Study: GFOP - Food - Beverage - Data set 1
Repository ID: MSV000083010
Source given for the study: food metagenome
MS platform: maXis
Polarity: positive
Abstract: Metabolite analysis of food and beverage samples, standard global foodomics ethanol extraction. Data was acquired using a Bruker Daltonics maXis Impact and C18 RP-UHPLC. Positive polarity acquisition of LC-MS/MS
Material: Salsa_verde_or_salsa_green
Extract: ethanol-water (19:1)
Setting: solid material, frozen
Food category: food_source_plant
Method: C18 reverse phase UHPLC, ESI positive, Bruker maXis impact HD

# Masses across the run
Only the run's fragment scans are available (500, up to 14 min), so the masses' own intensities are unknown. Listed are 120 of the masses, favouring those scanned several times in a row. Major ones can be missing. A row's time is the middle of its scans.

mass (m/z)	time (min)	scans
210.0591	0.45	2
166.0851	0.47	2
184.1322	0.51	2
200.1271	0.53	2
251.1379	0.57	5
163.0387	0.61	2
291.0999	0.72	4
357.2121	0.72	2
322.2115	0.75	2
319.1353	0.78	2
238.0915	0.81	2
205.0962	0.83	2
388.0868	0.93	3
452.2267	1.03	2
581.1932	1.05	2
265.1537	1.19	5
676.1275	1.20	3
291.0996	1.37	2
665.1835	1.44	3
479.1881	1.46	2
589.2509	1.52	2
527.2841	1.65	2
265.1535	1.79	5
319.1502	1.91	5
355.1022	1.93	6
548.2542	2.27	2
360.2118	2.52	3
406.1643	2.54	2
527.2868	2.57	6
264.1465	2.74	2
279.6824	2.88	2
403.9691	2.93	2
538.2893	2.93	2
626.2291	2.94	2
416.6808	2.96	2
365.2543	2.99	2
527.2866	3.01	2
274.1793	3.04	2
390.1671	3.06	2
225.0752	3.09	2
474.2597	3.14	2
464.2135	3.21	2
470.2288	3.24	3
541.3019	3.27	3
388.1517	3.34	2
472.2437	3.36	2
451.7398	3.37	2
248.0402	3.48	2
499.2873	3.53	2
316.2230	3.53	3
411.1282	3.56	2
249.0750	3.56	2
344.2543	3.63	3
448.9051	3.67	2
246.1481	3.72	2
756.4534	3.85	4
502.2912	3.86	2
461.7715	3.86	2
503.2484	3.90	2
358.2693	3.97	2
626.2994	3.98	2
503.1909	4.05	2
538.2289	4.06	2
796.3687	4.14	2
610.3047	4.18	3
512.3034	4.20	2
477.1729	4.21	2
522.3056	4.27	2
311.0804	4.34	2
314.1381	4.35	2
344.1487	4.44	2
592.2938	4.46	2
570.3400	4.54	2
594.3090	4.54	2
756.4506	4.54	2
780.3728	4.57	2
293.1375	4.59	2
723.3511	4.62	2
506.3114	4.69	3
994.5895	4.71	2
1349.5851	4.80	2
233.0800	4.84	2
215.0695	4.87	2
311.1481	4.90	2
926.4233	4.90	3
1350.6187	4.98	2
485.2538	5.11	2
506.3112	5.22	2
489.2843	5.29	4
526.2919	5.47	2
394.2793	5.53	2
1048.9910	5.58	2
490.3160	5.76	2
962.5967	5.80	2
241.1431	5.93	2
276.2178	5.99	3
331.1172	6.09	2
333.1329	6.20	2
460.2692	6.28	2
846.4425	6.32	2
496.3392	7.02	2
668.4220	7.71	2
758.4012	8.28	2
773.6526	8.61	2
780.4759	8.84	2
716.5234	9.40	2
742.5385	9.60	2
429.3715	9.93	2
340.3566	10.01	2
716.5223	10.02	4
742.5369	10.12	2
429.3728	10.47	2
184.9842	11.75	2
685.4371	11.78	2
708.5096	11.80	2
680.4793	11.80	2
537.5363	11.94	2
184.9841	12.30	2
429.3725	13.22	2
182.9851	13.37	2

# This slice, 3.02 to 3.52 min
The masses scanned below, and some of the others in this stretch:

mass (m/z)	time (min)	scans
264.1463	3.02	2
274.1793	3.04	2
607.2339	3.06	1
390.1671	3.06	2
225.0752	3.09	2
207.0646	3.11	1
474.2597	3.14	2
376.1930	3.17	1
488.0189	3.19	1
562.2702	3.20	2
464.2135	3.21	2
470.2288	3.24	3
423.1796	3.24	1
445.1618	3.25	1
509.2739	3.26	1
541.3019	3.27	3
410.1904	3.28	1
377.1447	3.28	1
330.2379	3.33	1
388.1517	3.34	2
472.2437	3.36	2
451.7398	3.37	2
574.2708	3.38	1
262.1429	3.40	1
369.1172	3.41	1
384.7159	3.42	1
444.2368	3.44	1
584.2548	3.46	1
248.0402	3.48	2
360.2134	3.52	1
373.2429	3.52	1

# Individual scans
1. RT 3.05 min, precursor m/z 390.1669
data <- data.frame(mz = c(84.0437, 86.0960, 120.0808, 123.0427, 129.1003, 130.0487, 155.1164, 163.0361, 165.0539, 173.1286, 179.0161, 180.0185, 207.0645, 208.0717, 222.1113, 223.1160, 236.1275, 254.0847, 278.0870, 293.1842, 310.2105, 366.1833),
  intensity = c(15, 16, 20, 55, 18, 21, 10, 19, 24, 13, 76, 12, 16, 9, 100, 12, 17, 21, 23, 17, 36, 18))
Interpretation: Losses from the precursor: SO3 to 310.2105. Low-mass fragments fit 130.0487 C5H8NO3+, 120.0808 C8H10N+, 86.0960 C5H12N+, 84.0437 C4H6NO+.

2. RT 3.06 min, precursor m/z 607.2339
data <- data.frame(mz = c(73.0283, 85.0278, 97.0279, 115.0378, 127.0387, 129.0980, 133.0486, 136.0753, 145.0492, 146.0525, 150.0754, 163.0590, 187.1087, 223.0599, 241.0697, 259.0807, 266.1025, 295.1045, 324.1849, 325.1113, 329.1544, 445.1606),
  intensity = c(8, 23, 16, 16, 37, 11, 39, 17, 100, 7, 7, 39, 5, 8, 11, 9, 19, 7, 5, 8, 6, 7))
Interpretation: Ion C25H39N2O15+, likely [M+NH4]+ of C25H35NO15; structure open. Estimated probability 0.84. Class: Organooxygen compounds.
Peak formulas, by exact mass:
  73.0283 C3H5O2+
  85.0278 C4H5O2+
  97.0279 C5H5O2+
  115.0378 C5H7O3+
  127.0387 C6H7O3+
  133.0486 C5H9O4+
  136.0753 C8H10NO+
  145.0492 C6H9O4+
  150.0754 C5H12NO4+
  163.0590 C6H11O5+
  223.0599 C11H11O5+
  241.0697 C11H13O6+
  259.0807 C11H15O7+
  266.1025 C13H16NO5+
  295.1045 C17H15N2O3+
  325.1113 C12H21O10+
  329.1544 C11H25N2O9+
  445.1606 C22H25N2O8+

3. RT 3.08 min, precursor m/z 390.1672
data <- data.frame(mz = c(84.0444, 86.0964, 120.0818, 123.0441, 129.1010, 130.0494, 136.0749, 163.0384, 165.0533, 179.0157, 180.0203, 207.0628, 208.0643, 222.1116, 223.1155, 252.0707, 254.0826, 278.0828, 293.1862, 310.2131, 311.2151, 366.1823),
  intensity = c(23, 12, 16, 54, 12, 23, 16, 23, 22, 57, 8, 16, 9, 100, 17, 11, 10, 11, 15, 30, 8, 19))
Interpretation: Low-mass fragments fit 130.0494 C5H8NO3+, 123.0441 C7H7O2+, 86.0964 C5H12N+, 84.0444 C4H6NO+.

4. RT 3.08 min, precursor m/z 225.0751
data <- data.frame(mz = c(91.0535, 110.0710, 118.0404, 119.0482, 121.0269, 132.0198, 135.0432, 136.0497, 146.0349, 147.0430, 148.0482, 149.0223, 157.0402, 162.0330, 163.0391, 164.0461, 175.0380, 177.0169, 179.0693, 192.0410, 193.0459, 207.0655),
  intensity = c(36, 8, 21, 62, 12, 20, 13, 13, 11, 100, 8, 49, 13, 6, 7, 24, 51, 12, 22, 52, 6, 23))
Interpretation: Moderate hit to Sinapic acid, COc1cc(C=CC(=O)O)cc(OC)c1O; C11H12O5 as [M+H]+. The formula is firmer than the structure.
Peak formulas, by exact mass:
  91.0535 C7H7+
  118.0404 C8H6O+•
  119.0482 C8H7O+
  121.0269 C7H5O2+
  135.0432 C8H7O2+ (loss of C3H6O3)
  146.0349 C9H6O2+•
  147.0430 C9H7O2+ (loss of C2H6O3)
  149.0223 C8H5O3+ (loss of C3H8O2)
  163.0391 C9H7O3+ (loss of C2H6O2)
  164.0461 C9H8O3+•
  175.0380 C10H7O3+
  177.0169 C9H5O4+
  179.0693 C10H11O3+ (loss of CH2O2)
  192.0410 C10H8O4+•
  207.0655 C11H11O4+ (loss of H2O)

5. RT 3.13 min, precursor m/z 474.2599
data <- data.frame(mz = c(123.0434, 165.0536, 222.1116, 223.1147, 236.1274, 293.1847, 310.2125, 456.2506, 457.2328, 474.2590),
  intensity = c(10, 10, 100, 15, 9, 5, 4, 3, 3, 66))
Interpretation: [M+H]+ of C25H35N3O6, probably Di-dihydrocaffeoyl spermidine, O=C(CCc1ccc(O)c(O)c1)NCCCCNCCCNC(=O)CCc1ccc(O)c(O)c1. Estimated probability 0.80. Class: Phenols.
Peak formulas, by exact mass:
  123.0434 C7H7O2+ (piece *Cc1ccc(O)c(O)c1)
  165.0536 C9H9O3+ (piece *C(=O)CCc1ccc(O)c(O)c1)
  222.1116 C12H16NO3+ (piece *CCCNC(=O)CCc1ccc(O)c(O)c1)
  236.1274 C13H18NO3+ (piece *CCCCNC(=O)CCc1ccc(O)c(O)c1)
  293.1847 C16H25N2O3+
  474.2590 C25H36N3O6+ precursor
Candidates for C25H35N3O6 [M+H]+, with the chance of each:
  Di-dihydrocaffeoyl spermidine, O=C(CCc1ccc(O)c(O)c1)NCCCCNCCCNC(=O)CCc1ccc(O)c(O)c1 (0.80)
  NCCCCN(CCCNC(=O)CCc1ccc(O)c(O)c1)C(=O)CCc1ccc(O)c(O)c1 (0.06)
  NCCCNCCCCN(C(=O)CCc1ccc(O)c(O)c1)C(=O)CCc1ccc(O)c(O)c1 (0.03)
  NCCCN(CCCCNC(=O)CCc1ccc(O)c(O)c1)C(=O)CCc1ccc(O)c(O)c1 (0.03)
  other (0.08)

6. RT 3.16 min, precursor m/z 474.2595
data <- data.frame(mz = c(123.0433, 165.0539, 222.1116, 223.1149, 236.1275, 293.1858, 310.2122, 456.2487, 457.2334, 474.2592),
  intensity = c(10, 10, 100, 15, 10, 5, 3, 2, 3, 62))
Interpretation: [M+H]+ of C25H35N3O6, probably Di-dihydrocaffeoyl spermidine, O=C(CCc1ccc(O)c(O)c1)NCCCCNCCCNC(=O)CCc1ccc(O)c(O)c1. Estimated probability 0.80. Class: Phenols.
Peak formulas, by exact mass:
  123.0433 C7H7O2+ (piece *Cc1ccc(O)c(O)c1)
  165.0539 C9H9O3+ (piece *C(=O)CCc1ccc(O)c(O)c1)
  222.1116 C12H16NO3+ (piece *CCCNC(=O)CCc1ccc(O)c(O)c1)
  236.1275 C13H18NO3+ (piece *CCCCNC(=O)CCc1ccc(O)c(O)c1)
  293.1858 C16H25N2O3+
  474.2592 C25H36N3O6+ precursor
Candidates for C25H35N3O6 [M+H]+, with the chance of each:
  Di-dihydrocaffeoyl spermidine, O=C(CCc1ccc(O)c(O)c1)NCCCCNCCCNC(=O)CCc1ccc(O)c(O)c1 (0.80)
  NCCCCN(CCCNC(=O)CCc1ccc(O)c(O)c1)C(=O)CCc1ccc(O)c(O)c1 (0.06)
  NCCCNCCCCN(C(=O)CCc1ccc(O)c(O)c1)C(=O)CCc1ccc(O)c(O)c1 (0.03)
  NCCCN(CCCCNC(=O)CCc1ccc(O)c(O)c1)C(=O)CCc1ccc(O)c(O)c1 (0.03)
  other (0.08)

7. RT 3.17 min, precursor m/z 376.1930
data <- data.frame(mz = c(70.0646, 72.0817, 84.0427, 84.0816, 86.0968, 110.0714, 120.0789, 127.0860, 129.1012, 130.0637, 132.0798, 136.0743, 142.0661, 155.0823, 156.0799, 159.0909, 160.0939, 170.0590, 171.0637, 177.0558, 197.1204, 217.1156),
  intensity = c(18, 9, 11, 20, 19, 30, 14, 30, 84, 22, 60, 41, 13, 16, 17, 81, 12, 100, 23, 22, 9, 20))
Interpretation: Low-mass fragments fit 159.0909 C10H11N2+, 156.0799 C11H10N+, 132.0798 C9H10N+, 86.0968 C5H12N+, 70.0646 C4H8N+.

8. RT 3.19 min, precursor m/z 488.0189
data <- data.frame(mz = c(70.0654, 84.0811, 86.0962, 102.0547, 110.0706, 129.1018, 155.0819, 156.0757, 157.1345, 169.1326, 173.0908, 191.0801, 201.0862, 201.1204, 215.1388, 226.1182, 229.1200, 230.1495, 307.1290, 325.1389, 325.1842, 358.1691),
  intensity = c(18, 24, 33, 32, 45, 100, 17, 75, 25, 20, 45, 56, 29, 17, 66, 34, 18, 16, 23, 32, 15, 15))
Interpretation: Low-mass fragments fit 173.0908 C7H13N2O3+, 102.0547 C4H8NO2+, 86.0962 C5H12N+, 84.0811 C5H10N+, 70.0654 C4H8N+.

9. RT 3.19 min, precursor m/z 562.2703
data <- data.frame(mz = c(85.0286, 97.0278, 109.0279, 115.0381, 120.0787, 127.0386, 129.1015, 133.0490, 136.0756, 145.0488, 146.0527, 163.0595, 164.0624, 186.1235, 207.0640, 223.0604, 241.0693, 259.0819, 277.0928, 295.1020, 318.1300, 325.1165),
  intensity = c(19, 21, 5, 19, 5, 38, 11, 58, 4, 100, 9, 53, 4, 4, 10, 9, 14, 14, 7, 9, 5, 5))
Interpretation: Ion C22H44NO15+, likely [M+NH4]+ of C22H40O15; structure open. Estimated probability 0.98.
Peak formulas, by exact mass:
  85.0286 C4H5O2+
  97.0278 C5H5O2+
  109.0279 C6H5O2+
  115.0381 C5H7O3+
  127.0386 C6H7O3+
  133.0490 C5H9O4+
  145.0488 C6H9O4+
  163.0595 C6H11O5+
  207.0640 C11H11O4+
  223.0604 C11H11O5+
  241.0693 C11H13O6+
  259.0819 C14H13NO4+•
  295.1020 C11H19O9+

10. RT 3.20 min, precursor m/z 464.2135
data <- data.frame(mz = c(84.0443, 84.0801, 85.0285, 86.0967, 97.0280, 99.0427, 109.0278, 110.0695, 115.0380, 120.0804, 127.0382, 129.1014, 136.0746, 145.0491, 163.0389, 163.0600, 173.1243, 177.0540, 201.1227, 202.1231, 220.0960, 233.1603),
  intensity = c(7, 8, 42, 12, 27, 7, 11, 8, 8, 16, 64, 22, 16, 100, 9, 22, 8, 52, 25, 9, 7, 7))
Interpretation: [M+NH4]+ of C20H30O11; a weak lead is OCC1OC(OCC2OC(OCCc3ccccc3)C(O)C(O)C2O)C(O)C(O)C1O or something close to it. Estimated probability 0.50. Class: Organooxygen compounds. A better scan would help confirm this.
Peak formulas, by exact mass:
  85.0285 C4H5O2+
  97.0280 C5H5O2+
  99.0427 C5H7O2+
  109.0278 C6H5O2+
  115.0380 C5H7O3+
  127.0382 C6H7O3+
  145.0491 C6H9O4+
  163.0389 C9H7O3+
  163.0600 C6H11O5+
  177.0540 C10H9O3+
  220.0960 C12H14NO3+
Candidates for C20H30O11 [M+NH4]+, with the chance of each:
  OCC1OC(OCC2OC(OCCc3ccccc3)C(O)C(O)C2O)C(O)C(O)C1O (0.21)
  Phenethyl sophoroside, OCC1OC(OC2C(OCCc3ccccc3)OC(CO)C(O)C2O)C(O)C(O)C1O (0.04)
  other (0.75)

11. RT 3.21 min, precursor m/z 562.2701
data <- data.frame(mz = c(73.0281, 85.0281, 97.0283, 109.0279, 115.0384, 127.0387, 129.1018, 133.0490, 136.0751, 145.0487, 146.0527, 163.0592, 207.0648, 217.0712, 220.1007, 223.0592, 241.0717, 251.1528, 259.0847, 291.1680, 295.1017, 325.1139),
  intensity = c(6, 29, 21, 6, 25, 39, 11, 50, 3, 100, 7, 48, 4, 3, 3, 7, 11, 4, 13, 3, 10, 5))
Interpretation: Ion C22H44NO15+, likely [M+NH4]+ of C22H40O15; structure open. Estimated probability 0.98.
Peak formulas, by exact mass:
  73.0281 C3H5O2+
  85.0281 C4H5O2+
  97.0283 C5H5O2+
  109.0279 C6H5O2+
  115.0384 C5H7O3+
  127.0387 C6H7O3+
  133.0490 C5H9O4+
  145.0487 C6H9O4+
  163.0592 C6H11O5+
  207.0648 C11H11O4+
  223.0592 C11H11O5+
  241.0717 C14H11NO3+•
  295.1017 C11H19O9+

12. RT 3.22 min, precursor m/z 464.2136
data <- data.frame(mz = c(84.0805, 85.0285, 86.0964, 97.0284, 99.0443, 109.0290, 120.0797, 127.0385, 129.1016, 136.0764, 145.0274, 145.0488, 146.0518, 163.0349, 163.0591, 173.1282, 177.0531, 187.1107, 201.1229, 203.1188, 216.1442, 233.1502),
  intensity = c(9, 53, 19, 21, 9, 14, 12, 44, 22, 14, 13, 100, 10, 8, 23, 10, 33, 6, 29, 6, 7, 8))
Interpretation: [M+NH4]+ of C20H30O11; a weak lead is OCC1OC(OCC2OC(OCCc3ccccc3)C(O)C(O)C2O)C(O)C(O)C1O or something close to it. Estimated probability 0.51. Class: Organooxygen compounds. A better scan would help confirm this.
Peak formulas, by exact mass:
  85.0285 C4H5O2+
  97.0284 C5H5O2+
  99.0443 C5H7O2+
  127.0385 C6H7O3+
  145.0274 C9H5O2+
  145.0488 C6H9O4+
  163.0591 C6H11O5+
  177.0531 C10H9O3+
  187.1107 C13H15O+
Candidates for C20H30O11 [M+NH4]+, with the chance of each:
  OCC1OC(OCC2OC(OCCc3ccccc3)C(O)C(O)C2O)C(O)C(O)C1O (0.21)
  Phenethyl sophoroside, OCC1OC(OC2C(OCCc3ccccc3)OC(CO)C(O)C2O)C(O)C(O)C1O (0.04)
  other (0.75)

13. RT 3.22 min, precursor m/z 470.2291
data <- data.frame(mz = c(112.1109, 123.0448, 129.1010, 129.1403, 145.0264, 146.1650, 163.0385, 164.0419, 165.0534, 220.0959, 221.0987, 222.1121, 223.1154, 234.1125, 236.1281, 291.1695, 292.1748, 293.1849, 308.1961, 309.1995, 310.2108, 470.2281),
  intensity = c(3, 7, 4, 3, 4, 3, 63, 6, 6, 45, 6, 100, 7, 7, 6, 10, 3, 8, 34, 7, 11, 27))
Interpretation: [M+H]+ of C25H31N3O6; probably Di-caffeoyl-spermidine, O=C(C=Cc1ccc(O)c(O)c1)NCCCCNCCCNC(=O)C=Cc1ccc(O)c(O)c1 or a near isomer. Estimated probability 0.90.
Peak formulas, by exact mass:
  163.0385 C9H7O3+
  165.0534 C9H9O3+
  220.0959 C12H14NO3+
  222.1121 C12H16NO3+
  234.1125 C13H16NO3+
  236.1281 C13H18NO3+
  291.1695 C16H23N2O3+
  293.1849 C16H25N2O3+
  308.1961 C16H26N3O3+
  470.2281 C25H32N3O6+ precursor
Candidates for C25H31N3O6 [M+H]+, with the chance of each:
  Di-caffeoyl-spermidine, O=C(C=Cc1ccc(O)c(O)c1)NCCCCNCCCNC(=O)C=Cc1ccc(O)c(O)c1 (0.41)
  NCCCCN(CCCNC(=O)C=Cc1ccc(O)c(O)c1)C(=O)C=Cc1ccc(O)c(O)c1 (0.15)
  NCCCN(CCCCNC(=O)C=Cc1ccc(O)c(O)c1)C(=O)C=Cc1ccc(O)c(O)c1 (0.04)
  other (0.40)

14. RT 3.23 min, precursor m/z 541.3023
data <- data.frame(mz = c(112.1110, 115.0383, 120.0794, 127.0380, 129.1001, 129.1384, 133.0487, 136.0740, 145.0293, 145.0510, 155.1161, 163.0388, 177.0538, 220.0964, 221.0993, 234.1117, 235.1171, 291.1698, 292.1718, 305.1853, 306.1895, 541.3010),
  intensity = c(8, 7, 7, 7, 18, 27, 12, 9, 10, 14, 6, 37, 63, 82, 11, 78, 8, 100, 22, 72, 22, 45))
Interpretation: Ion C29H41N4O6+, likely [M+H]+ of C29H40N4O6; structure open. Estimated probability 0.98.
Peak formulas, by exact mass:
  112.1110 C7H14N+
  115.0383 C5H7O3+
  120.0794 C8H10N+
  127.0380 C6H7O3+
  129.1384 C7H17N2+
  133.0487 C5H9O4+
  145.0510 C7H5N4+
  155.1161 C8H15N2O+
  163.0388 C9H7O3+
  177.0538 C10H9O3+
  220.0964 C12H14NO3+
  234.1117 C13H16NO3+
  291.1698 C16H23N2O3+
  305.1853 C17H25N2O3+
  541.3010 C29H41N4O6+ precursor
Candidates for C29H40N4O6 [M+H]+, with the chance of each:
  COc1cc(C=CC(=O)N(CCCNCCCCNCCCN)C(=O)C=Cc2ccc(O)c(O)c2)ccc1O (0.16)
  COc1cc(C=CC(=O)NCCCNCCCCNCCCNC(=O)C=Cc2ccc(O)c(O)c2)ccc1O (in silico) (0.13)
  other (0.71)

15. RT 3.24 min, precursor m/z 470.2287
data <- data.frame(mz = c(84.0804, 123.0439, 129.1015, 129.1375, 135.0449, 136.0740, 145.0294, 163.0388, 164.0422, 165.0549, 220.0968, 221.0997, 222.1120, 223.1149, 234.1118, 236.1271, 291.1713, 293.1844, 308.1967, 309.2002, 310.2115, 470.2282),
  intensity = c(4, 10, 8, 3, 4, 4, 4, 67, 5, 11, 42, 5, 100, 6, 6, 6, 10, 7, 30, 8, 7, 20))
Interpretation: Ion C25H32N3O6+, likely [M+H]+ of C25H31N3O6; structure open. A better scan would help confirm this. Estimated probability 0.86.
Peak formulas, by exact mass:
  123.0439 C7H7O2+
  129.1015 C6H13N2O+
  163.0388 C9H7O3+
  165.0549 C9H9O3+
  220.0968 C12H14NO3+
  222.1120 C12H16NO3+
  234.1118 C13H16NO3+
  236.1271 C13H18NO3+
  293.1844 C16H25N2O3+
  470.2282 C25H32N3O6+ precursor

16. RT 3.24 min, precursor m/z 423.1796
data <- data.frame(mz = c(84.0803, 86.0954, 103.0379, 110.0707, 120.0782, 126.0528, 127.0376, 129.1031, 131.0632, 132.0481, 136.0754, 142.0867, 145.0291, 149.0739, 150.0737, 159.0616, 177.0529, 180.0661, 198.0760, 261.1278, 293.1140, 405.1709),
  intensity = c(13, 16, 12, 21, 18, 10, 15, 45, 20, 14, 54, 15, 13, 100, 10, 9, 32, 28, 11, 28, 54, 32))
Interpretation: Ion C17H31N2O8S+, likely [M+H]+ of C17H30N2O8S; structure open. A better scan would help confirm this. Estimated probability 0.89.
Peak formulas, by exact mass:
  84.0803 C5H10N+
  86.0954 C5H12N+
  103.0379 C4H7O3+
  127.0376 C6H7O3+
  131.0632 C5H11N2S+
  132.0481 C5H10NOS+
  136.0754 C8H10NO+
  149.0739 C5H13N2OS+
  177.0529 C10H9O3+
  180.0661 C12H8N2+•
  198.0760 C9H12NO4+
  261.1278 C16H21OS+
  293.1140 C11H21N2O5S+
Candidates for C17H30N2O8S [M+H]+, with the chance of each:
  CC(C)(CO)C(O)C(=O)NCCC(=O)NCCSC(=O)CC(O)CCC(=O)O (0.09)
  CC(O)(CC(=O)O)CC(=O)SCCNC(=O)CCNC(=O)C(O)C(C)(C)CO (in silico) (0.04)
  other (0.87)

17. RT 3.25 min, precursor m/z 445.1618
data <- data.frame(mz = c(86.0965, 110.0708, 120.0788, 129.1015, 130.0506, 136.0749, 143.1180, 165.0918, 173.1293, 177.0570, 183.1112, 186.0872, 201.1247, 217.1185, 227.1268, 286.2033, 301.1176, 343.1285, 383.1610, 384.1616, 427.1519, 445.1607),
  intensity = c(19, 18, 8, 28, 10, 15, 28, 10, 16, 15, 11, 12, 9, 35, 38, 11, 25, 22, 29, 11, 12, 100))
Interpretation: Comes out with scan 16, and the two masses fit one molecule, C17H30N2O8S, as [M+H]+ there and [M+Na]+ here. That would make the ion C17H30N2NaO8S+.
Peak formulas, by exact mass:
  86.0965 C5H12N+
  120.0788 C6H11NNa+
  129.1015 C6H13N2O+
  130.0506 C6H7N2Na+•
  136.0749 C8H10NO+
  143.1180 C7H15N2O+
  177.0570 C7H13O3S+
  183.1112 C9H15N2O2+
  186.0872 C10H13NNaO+
  201.1247 C12H18NaO+
  227.1268 C12H19O4+
  383.1610 C16H28N2NaO5S+ (loss of CH2O3)
  445.1607 C17H30N2NaO8S+ precursor

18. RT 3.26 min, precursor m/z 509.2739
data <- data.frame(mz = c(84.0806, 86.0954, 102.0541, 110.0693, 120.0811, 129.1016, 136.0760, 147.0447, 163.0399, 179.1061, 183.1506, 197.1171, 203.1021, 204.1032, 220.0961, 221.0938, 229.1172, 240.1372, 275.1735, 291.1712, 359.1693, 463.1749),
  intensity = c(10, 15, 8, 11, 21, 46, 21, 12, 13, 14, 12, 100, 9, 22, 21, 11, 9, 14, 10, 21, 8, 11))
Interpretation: Low-mass fragments fit 136.0760 C8H10NO+, 120.0811 C8H10N+, 102.0541 C4H8NO2+, 86.0954 C5H12N+, 84.0806 C5H10N+.

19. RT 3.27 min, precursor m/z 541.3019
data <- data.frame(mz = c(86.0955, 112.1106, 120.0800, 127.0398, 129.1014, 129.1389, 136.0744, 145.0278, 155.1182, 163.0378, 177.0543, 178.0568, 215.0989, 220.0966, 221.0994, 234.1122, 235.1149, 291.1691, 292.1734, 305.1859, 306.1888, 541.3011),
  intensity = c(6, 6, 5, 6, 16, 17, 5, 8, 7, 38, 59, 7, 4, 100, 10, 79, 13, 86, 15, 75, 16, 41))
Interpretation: Ion C29H41N4O6+, likely [M+H]+ of C29H40N4O6; structure open. Estimated probability 0.99.
Peak formulas, by exact mass:
  86.0955 C5H12N+
  112.1106 C7H14N+
  120.0800 C8H10N+
  129.1014 C6H13N2O+
  129.1389 C7H17N2+
  136.0744 C8H10NO+
  145.0278 C9H5O2+
  163.0378 C9H7O3+
  177.0543 C10H9O3+
  215.0989 C4H15N4O6+
  220.0966 C12H14NO3+
  234.1122 C13H16NO3+
  291.1691 C16H23N2O3+
  305.1859 C17H25N2O3+
  541.3011 C29H41N4O6+ precursor
Candidates for C29H40N4O6 [M+H]+, with the chance of each:
  COc1cc(C=CC(=O)N(CCCNCCCCNCCCN)C(=O)C=Cc2ccc(O)c(O)c2)ccc1O (0.16)
  COc1cc(C=CC(=O)NCCCNCCCCNCCCNC(=O)C=Cc2ccc(O)c(O)c2)ccc1O (in silico) (0.13)
  other (0.71)

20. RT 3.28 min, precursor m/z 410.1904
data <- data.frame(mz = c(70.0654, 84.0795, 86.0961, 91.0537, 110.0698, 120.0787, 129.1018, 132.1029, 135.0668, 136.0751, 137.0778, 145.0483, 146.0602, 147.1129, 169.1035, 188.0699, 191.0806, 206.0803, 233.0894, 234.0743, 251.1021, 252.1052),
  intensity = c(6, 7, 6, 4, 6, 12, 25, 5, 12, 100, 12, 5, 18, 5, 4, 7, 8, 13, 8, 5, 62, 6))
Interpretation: Ion C19H28N3O7+, likely [M+H]+ of C19H27N3O7; structure open. Estimated probability 0.97. Class: Polypeptides.
Peak formulas, by exact mass:
  70.0654 C4H8N+
  84.0795 C5H10N+
  86.0961 C5H12N+
  91.0537 C7H7+
  110.0698 C5H8N3+
  129.1018 C6H13N2O+
  135.0668 C8H9NO+•
  136.0751 C8H10NO+
  145.0483 C6H9O4+
  146.0602 C9H8NO+
  147.1129 C6H15N2O2+
  188.0699 C11H10NO2+
  191.0806 C10H11N2O2+
  206.0803 C11H12NO3+
  233.0894 C12H13N2O3+
  234.0743 C12H12NO4+
  251.1021 C12H15N2O4+
Candidates for C19H27N3O7 [M+H]+, with the chance of each:
  Asp-Tyr-Ile, CCC(C)C(NC(=O)C(Cc1ccc(O)cc1)NC(=O)C(N)CC(=O)O)C(=O)O (0.10)
  Asp-Tyr-Leu, CC(C)CC(NC(=O)C(Cc1ccc(O)cc1)NC(=O)C(N)CC(=O)O)C(=O)O (0.09)
  other (0.81)

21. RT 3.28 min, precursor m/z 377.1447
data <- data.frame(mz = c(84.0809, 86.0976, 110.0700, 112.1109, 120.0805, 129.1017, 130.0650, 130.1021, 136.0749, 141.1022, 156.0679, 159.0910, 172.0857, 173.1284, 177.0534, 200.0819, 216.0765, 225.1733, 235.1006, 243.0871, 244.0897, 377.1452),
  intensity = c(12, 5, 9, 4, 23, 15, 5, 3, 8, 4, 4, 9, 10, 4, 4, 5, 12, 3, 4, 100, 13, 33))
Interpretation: [M+H]+ of C17H20N4O6; best candidate, uncertain: Riboflavin, Cc1cc2nc3c(=O)[nH]c(=O)nc-3n(CC(O)C(O)C(O)CO)c2cc1C. Estimated probability 0.57. Class: Pteridines and derivatives. A better scan would help confirm this.
Peak formulas, by exact mass:
  84.0809 C5H10N+
  110.0700 C5H8N3+
  120.0805 C8H10N+
  129.1017 C6H13N2O+
  130.0650 C9H8N+
  136.0749 C8H10NO+
  159.0910 C10H11N2+
  172.0857 C10H10N3+
  177.0534 C10H9O3+
  216.0765 C11H10N3O2+
  243.0871 C12H11N4O2+
  377.1452 C17H21N4O6+ precursor
Candidates for C17H20N4O6 [M+H]+, with the chance of each:
  Riboflavin, Cc1cc2nc3c(=O)[nH]c(=O)nc-3n(CC(O)C(O)C(O)CO)c2cc1C (0.57)
  Cc1cc2nc3[nH]c(=O)n(CC(O)C(O)C(O)CO)c(=O)c3nc2cc1C (0.08)
  Cc1cc2nc(-c3nnco3)c(=O)n(CC(O)C(O)C(O)CO)c2cc1C (0.07)
  Cc1cccc2c1nc1c(=O)n(C)c(=O)nc-1n2CC(O)C(O)C(O)CO (0.06)
  other (0.22)

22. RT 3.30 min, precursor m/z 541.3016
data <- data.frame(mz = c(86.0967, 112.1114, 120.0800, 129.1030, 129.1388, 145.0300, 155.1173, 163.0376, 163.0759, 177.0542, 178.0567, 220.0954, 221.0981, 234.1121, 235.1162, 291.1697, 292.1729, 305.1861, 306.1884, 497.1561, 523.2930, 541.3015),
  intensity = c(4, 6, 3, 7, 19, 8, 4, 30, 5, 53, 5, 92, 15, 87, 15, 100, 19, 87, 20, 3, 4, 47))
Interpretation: Ion C29H41N4O6+, likely [M+H]+ of C29H40N4O6; structure open. Estimated probability 0.99.
Peak formulas, by exact mass:
  112.1114 C7H14N+
  129.1388 C7H17N2+
  155.1173 C8H15N2O+
  163.0376 C9H7O3+
  177.0542 C10H9O3+
  220.0954 C12H14NO3+
  234.1121 C13H16NO3+
  291.1697 C16H23N2O3+
  305.1861 C17H25N2O3+
  541.3015 C29H41N4O6+ precursor
Candidates for C29H40N4O6 [M+H]+, with the chance of each:
  COc1cc(C=CC(=O)N(CCCNCCCCNCCCN)C(=O)C=Cc2ccc(O)c(O)c2)ccc1O (0.16)
  COc1cc(C=CC(=O)NCCCNCCCCNCCCNC(=O)C=Cc2ccc(O)c(O)c2)ccc1O (in silico) (0.13)
  other (0.71)

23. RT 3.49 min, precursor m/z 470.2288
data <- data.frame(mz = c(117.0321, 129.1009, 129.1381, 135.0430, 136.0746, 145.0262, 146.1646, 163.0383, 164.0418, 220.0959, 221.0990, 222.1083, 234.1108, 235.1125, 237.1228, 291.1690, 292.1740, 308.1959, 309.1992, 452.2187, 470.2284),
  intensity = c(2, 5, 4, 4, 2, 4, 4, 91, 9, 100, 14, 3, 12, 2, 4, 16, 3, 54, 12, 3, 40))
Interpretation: Level 2: Di-caffeoyl-spermidine | C25H31N3O6 | [M+H]+ | O=C(C=Cc1ccc(O)c(O)c1)NCCCCNCCCNC(=O)C=Cc1ccc(O)c(O)c1.
Peak formulas, by exact mass:
  129.1381 C7H17N2+
  146.1646 C7H20N3+
  163.0383 C9H7O3+ caffeoyl acylium
  220.0959 C12H14NO3+ (piece *CCCNC(=O)C=Cc1ccc(O)c(O)c1)
  234.1108 C13H16NO3+ (piece *CCCCNC(=O)C=Cc1ccc(O)c(O)c1)
  291.1690 C16H23N2O3+
  308.1959 C16H26N3O3+
  470.2284 C25H32N3O6+ precursor

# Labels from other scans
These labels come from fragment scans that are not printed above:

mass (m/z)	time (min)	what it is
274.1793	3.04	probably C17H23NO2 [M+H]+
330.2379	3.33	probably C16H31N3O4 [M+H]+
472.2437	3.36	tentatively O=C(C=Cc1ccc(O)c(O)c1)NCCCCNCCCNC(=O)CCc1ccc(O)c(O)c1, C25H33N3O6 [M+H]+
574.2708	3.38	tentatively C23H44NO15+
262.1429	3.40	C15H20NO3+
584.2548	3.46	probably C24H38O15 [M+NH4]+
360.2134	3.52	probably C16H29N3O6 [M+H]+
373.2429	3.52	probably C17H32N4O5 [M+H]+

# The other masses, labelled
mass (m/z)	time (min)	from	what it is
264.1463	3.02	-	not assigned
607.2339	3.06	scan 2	probably C25H35NO15 [M+NH4]+
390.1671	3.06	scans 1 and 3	not assigned
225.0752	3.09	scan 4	tentatively Sinapic acid or an isomer, C11H12O5 [M+H]+
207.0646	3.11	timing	probably [M+H-H2O]+ of the molecule that gives 225.0752 (tentatively Sinapic acid or an isomer)
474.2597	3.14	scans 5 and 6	likely Di-dihydrocaffeoyl spermidine, C25H35N3O6 [M+H]+
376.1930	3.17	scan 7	not assigned
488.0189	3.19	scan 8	not assigned
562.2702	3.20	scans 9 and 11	probably C22H40O15 [M+NH4]+
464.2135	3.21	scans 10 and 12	tentatively OCC1OC(OCC2OC(OCCc3ccccc3)C(O)C(O)C2O)C(O)C(O)C1O or an isomer, C20H30O11 [M+NH4]+
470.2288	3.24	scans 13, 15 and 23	likely Di-caffeoyl-spermidine or an isomer, C25H31N3O6 [M+H]+
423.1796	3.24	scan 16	probably C17H30N2O8S [M+H]+
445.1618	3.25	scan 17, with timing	probably [M+Na]+ of the molecule that gives 423.1796 (C17H30N2O8S)
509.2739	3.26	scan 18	not assigned
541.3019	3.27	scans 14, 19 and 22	probably C29H40N4O6 [M+H]+
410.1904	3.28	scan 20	probably C19H27N3O7 [M+H]+
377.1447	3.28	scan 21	tentatively Riboflavin, C17H20N4O6 [M+H]+
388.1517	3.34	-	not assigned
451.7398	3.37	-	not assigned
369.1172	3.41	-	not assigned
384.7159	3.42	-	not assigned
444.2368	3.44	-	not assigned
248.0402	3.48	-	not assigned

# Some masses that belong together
- At 3.09 min, 2 masses probably come from one molecule, tentatively Sinapic acid or an isomer (C11H12O5): 225.0752 [M+H]+ and 207.0646 [M+H-H2O]+.
- At 3.24 min, 2 masses probably come from one molecule, C17H30N2O8S: 423.1796 [M+H]+ and 445.1618 [M+Na]+.